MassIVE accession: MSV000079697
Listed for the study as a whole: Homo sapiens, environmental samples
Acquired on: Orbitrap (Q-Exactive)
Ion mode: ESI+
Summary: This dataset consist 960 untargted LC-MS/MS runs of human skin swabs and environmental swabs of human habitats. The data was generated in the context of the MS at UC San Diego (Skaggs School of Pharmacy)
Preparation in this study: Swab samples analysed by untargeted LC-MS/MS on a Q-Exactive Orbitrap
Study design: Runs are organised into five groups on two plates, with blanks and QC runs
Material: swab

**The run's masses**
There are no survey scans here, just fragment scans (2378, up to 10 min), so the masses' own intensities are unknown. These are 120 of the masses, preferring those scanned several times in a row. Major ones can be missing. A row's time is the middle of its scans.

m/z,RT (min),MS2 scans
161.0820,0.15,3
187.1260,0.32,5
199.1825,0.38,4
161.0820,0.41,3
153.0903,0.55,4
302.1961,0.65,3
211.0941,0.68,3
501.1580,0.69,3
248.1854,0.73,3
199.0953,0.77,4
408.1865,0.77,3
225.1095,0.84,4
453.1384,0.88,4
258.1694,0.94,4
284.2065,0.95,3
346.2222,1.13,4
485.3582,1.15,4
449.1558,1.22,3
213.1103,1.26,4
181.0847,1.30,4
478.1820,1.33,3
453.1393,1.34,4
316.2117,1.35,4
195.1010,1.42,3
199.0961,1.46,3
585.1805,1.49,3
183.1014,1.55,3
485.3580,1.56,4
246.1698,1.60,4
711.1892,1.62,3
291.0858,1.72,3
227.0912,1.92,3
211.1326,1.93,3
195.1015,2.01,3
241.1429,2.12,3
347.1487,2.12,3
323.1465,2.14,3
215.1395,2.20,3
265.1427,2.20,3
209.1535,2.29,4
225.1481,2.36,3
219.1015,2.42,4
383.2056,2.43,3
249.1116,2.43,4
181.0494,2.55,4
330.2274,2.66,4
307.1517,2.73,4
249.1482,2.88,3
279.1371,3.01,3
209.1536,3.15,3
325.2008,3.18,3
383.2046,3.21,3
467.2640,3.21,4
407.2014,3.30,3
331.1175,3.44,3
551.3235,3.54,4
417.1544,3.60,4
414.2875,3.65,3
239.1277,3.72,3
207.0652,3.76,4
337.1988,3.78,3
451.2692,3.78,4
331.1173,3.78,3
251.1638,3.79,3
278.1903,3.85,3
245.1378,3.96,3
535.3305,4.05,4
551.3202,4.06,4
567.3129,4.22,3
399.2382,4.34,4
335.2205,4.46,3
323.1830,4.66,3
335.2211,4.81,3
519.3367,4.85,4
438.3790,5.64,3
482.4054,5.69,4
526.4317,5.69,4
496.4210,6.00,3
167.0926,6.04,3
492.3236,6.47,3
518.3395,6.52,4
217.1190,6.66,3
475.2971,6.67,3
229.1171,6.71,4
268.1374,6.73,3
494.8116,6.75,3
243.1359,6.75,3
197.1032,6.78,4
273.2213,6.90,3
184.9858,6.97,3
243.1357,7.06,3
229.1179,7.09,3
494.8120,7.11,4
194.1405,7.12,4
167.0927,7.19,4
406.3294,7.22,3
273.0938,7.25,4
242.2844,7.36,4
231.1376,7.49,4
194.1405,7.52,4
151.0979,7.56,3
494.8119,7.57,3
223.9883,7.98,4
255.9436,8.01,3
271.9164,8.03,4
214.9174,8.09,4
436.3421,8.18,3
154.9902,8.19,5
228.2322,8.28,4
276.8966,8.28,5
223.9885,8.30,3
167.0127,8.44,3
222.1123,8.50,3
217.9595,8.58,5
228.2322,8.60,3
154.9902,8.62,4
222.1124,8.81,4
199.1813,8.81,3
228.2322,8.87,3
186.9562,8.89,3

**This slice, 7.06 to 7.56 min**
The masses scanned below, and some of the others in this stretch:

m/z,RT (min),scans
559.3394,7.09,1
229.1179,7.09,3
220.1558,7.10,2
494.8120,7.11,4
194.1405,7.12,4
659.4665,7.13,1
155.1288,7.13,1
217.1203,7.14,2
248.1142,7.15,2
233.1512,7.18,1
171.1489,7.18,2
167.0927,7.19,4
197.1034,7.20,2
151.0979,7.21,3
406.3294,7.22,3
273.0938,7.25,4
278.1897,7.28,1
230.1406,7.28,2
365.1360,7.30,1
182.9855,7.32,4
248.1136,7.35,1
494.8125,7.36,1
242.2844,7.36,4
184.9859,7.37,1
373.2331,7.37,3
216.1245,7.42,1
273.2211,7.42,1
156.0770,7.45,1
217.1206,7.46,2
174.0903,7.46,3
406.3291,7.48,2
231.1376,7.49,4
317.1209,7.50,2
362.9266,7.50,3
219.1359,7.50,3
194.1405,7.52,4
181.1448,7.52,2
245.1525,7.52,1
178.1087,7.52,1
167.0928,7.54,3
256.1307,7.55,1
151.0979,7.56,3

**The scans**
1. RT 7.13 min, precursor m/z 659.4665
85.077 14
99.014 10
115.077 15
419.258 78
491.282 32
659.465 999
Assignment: Formula candidates: C43H63O5+ 0.29.

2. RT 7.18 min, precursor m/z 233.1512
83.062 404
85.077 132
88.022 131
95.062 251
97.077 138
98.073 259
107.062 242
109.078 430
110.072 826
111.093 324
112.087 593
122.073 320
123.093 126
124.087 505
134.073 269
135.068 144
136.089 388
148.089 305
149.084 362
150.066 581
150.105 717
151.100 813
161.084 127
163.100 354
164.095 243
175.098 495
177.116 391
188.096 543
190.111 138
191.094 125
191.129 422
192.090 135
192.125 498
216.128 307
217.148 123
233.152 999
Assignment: The ion is C11H17N6+. This ion alone may not settle the call. Much of the strong signal is not assigned to this ion.

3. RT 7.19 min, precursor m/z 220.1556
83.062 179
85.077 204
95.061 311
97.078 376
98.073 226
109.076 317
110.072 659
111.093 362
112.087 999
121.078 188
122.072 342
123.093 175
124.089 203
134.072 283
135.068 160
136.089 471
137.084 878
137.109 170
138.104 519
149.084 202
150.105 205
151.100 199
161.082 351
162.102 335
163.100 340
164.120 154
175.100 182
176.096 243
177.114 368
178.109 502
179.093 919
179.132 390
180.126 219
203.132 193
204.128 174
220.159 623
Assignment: Neutral losses: C3H6 to 178.109, C3H9N to 161.082. Fragments with one fitting formula: 162.102 C9H12N3+, 161.082 C8H9N4+, 109.076 C6H9N2+, 95.061 C5H7N2+.

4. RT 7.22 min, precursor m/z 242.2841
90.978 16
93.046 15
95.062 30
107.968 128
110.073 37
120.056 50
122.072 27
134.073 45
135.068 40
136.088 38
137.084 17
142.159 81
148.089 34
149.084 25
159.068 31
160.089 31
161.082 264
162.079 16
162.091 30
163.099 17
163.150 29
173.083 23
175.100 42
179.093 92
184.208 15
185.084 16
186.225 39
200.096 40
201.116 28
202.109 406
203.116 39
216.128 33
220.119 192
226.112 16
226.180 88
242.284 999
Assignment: Best ion formula, uncertain: C16H36N+.

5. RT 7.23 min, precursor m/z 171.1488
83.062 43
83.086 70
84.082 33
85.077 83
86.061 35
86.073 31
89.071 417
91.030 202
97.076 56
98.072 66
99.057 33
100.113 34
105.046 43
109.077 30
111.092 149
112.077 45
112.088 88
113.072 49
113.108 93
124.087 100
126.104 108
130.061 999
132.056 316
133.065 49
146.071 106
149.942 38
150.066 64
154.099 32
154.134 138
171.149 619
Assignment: Best ion formula, uncertain: C9H19N2O+. A better scan would help confirm this. Much of the strong signal is not assigned to this ion.

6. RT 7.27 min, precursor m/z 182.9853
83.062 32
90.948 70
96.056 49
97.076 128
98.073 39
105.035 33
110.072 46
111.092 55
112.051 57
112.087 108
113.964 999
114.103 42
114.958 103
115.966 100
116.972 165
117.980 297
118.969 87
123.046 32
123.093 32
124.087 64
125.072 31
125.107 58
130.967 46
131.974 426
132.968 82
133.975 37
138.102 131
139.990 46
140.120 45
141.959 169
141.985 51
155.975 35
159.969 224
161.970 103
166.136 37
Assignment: Likely inorganic or metal-containing ion. (p = 0.80)

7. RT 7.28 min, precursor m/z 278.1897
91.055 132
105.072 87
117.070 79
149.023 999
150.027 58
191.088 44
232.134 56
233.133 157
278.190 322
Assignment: The ion is C20H24N+. Much of the strong signal is not assigned to this ion.

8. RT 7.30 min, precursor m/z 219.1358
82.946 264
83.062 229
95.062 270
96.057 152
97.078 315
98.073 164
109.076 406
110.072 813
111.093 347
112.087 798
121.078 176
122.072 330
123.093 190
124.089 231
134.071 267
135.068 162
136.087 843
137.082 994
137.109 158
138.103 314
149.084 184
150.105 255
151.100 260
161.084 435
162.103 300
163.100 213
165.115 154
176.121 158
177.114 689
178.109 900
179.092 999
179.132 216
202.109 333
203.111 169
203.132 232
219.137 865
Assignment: The ion at 110.072 would be the monomer if this is a proton-bound dimer. Neutral losses: NH3 to 202.109. Fragments with one fitting formula: 162.103 C9H12N3+, 138.103 C7H12N3+, 137.082 C6H9N4+, 136.087 C7H10N3+, 134.071 C7H8N3+, 122.072 C6H8N3+, 110.072 C5H8N3+.

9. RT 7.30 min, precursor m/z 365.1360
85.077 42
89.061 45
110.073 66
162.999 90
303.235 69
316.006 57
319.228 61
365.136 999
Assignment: Best ion formula, uncertain: C20H22NaO5+. A better scan would help confirm this.

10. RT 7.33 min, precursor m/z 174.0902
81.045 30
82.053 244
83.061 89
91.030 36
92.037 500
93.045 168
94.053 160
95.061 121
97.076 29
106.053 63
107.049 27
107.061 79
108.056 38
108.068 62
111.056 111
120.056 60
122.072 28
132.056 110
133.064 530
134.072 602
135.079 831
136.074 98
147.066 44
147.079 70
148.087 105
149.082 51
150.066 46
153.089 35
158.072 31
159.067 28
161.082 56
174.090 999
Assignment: Fragments with one fitting formula: 134.072 C7H8N3+, 132.056 C7H6N3+, 120.056 C6H6N3+, 107.061 C6H7N2+.

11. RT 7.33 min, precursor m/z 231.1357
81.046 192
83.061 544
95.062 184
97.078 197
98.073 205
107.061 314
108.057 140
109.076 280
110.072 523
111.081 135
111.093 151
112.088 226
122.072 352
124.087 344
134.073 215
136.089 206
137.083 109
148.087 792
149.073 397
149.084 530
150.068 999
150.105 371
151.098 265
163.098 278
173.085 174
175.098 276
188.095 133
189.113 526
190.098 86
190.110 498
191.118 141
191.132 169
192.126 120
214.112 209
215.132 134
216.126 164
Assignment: Fragments with one fitting formula: 148.087 C8H10N3+, 122.072 C6H8N3+, 111.081 C7H11O+, 109.076 C6H9N2+, 83.061 C4H7N2+.

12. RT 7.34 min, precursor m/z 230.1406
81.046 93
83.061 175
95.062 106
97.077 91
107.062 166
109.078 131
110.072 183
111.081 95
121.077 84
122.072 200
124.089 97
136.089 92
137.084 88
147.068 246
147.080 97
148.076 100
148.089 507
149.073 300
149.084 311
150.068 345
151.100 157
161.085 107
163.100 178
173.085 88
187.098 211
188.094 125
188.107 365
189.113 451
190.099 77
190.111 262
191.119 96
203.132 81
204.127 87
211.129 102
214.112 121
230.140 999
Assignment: Best ion formula, uncertain: C12H16N5+. This ion alone may not settle the call.

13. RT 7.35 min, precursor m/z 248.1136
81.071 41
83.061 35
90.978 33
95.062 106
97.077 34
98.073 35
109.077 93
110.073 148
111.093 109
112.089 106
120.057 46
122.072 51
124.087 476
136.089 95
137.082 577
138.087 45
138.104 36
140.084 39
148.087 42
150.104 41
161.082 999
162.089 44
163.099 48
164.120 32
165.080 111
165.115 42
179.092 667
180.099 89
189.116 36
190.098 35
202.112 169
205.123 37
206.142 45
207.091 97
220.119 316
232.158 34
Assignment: Best ion formula, uncertain: C11H14N5O2+. (p = 0.61).
Annotated peaks: m/z 81.071 C6H9+ loss of C5H5N5O2; m/z 122.072 C6H8N3+ loss of C5H6N2O2; m/z 124.087 C6H10N3+ loss of C5H4N2O2; m/z 137.082 C6H9N4+ loss of C5H5NO2; m/z 148.087 C8H10N3+ loss of C3H4N2O2; m/z 161.082 C8H9N4+ loss of C3H5NO2; m/z 165.080 C9H11NO2+•; m/z 179.092 C8H11N4O+ loss of C3H3NO; m/z 220.119 C10H14N5O+ loss of CO

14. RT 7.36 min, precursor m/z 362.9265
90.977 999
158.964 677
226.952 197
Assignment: Likely salt cluster ion. (p = 0.94)

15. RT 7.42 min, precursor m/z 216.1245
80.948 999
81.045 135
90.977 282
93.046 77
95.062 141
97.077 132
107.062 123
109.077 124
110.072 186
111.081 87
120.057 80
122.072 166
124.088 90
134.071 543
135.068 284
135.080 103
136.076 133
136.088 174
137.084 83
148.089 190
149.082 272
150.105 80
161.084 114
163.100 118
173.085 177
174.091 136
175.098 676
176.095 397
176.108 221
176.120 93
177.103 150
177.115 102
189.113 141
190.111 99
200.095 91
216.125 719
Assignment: The ion is C11H14N5+. A better scan would help confirm this.

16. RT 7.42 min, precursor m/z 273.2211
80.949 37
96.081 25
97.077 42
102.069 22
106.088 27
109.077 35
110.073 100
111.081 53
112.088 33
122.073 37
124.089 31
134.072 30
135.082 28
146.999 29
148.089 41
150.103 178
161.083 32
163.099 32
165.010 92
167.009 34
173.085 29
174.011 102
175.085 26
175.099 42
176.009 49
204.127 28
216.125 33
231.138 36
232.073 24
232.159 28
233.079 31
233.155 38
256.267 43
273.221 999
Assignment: Best ion formula, uncertain: C19H29O+. A better scan would help confirm this.

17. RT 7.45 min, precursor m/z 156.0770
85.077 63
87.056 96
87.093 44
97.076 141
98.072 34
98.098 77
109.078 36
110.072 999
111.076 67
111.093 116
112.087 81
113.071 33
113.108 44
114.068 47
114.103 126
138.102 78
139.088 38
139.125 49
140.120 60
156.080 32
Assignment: Tentatively histidine, NC(Cc1c[nH]cn1)C(=O)O (C6H9N3O2, [M+H]+). (p = 0.54).
Annotated peaks: m/z 85.077 C4H9N2+ loss of C2HNO2; m/z 87.056 C3H7N2O+ loss of C3H3NO; m/z 97.076 C5H9N2+ loss of CHNO2; m/z 110.072 C5H8N3+ loss of CH2O2; m/z 112.087 C5H10N3+ loss of CO2
Structure candidates for C6H9N3O2 [M+H]+, most likely first: histidine, NC(Cc1c[nH]cn1)C(=O)O (0.54); not listed (0.46)

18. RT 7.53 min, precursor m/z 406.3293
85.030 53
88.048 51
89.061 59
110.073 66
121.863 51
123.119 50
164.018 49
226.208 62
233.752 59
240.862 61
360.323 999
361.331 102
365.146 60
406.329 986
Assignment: Best ion formula, uncertain: C23H45NNaO3+. A better scan would help confirm this. (p = 0.85).
Annotated peaks: m/z 360.323 C22H43NNaO+ loss of CH2O2; m/z 406.329 precursor
Structure candidates for C23H45NO3 [M+Na]+, most likely first: 11-(dodecanoylamino)undecanoic acid, CCCCCCCCCCCC(=O)NCCCCCCCCCCC(=O)O (0.07); methyl 4-(octadecylamino)-4-oxobutanoate, CCCCCCCCCCCCCCCCCCNC(=O)CCC(=O)OC (0.03); not listed (0.90)

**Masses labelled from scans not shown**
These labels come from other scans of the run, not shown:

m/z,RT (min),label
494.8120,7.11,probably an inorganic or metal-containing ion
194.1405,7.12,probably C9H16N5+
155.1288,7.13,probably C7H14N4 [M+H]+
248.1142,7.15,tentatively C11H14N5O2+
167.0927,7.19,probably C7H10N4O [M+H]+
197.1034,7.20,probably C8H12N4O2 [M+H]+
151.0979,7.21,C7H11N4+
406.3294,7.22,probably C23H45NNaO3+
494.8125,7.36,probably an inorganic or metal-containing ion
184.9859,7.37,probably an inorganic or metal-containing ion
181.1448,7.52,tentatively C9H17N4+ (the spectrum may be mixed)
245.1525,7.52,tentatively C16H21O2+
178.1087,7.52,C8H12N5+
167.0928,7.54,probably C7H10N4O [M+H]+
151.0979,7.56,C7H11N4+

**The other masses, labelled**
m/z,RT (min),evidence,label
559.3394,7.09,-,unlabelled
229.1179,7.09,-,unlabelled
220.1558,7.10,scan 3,unlabelled
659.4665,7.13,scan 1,unlabelled
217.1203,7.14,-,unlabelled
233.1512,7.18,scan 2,probably C11H17N6+ (the spectrum may be mixed)
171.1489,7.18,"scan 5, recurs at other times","tentatively C9H19N2O+ (the spectrum may be mixed) (perhaps background, or a peak's tail)"
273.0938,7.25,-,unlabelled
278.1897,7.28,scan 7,probably C20H24N+ (the spectrum may be mixed)
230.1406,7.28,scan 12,tentatively C12H16N5+
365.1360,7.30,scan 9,tentatively C20H22NaO5+
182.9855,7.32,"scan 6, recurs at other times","probably an inorganic or metal-containing ion (perhaps background, or a peak's tail)"
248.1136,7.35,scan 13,tentatively C11H14N5O2+
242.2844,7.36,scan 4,tentatively C16H36N+
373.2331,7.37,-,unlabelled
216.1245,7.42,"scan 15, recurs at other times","probably C11H14N5+ (perhaps background, or a peak's tail)"
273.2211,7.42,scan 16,tentatively C19H29O+
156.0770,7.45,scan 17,"tentatively histidine, C6H9N3O2 [M+H]+"
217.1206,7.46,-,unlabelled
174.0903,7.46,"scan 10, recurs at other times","unlabelled (perhaps background, or a peak's tail)"
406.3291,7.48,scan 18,tentatively C23H45NNaO3+
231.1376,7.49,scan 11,unlabelled
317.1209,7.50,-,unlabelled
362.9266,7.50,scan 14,probably a salt cluster ion
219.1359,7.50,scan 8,unlabelled
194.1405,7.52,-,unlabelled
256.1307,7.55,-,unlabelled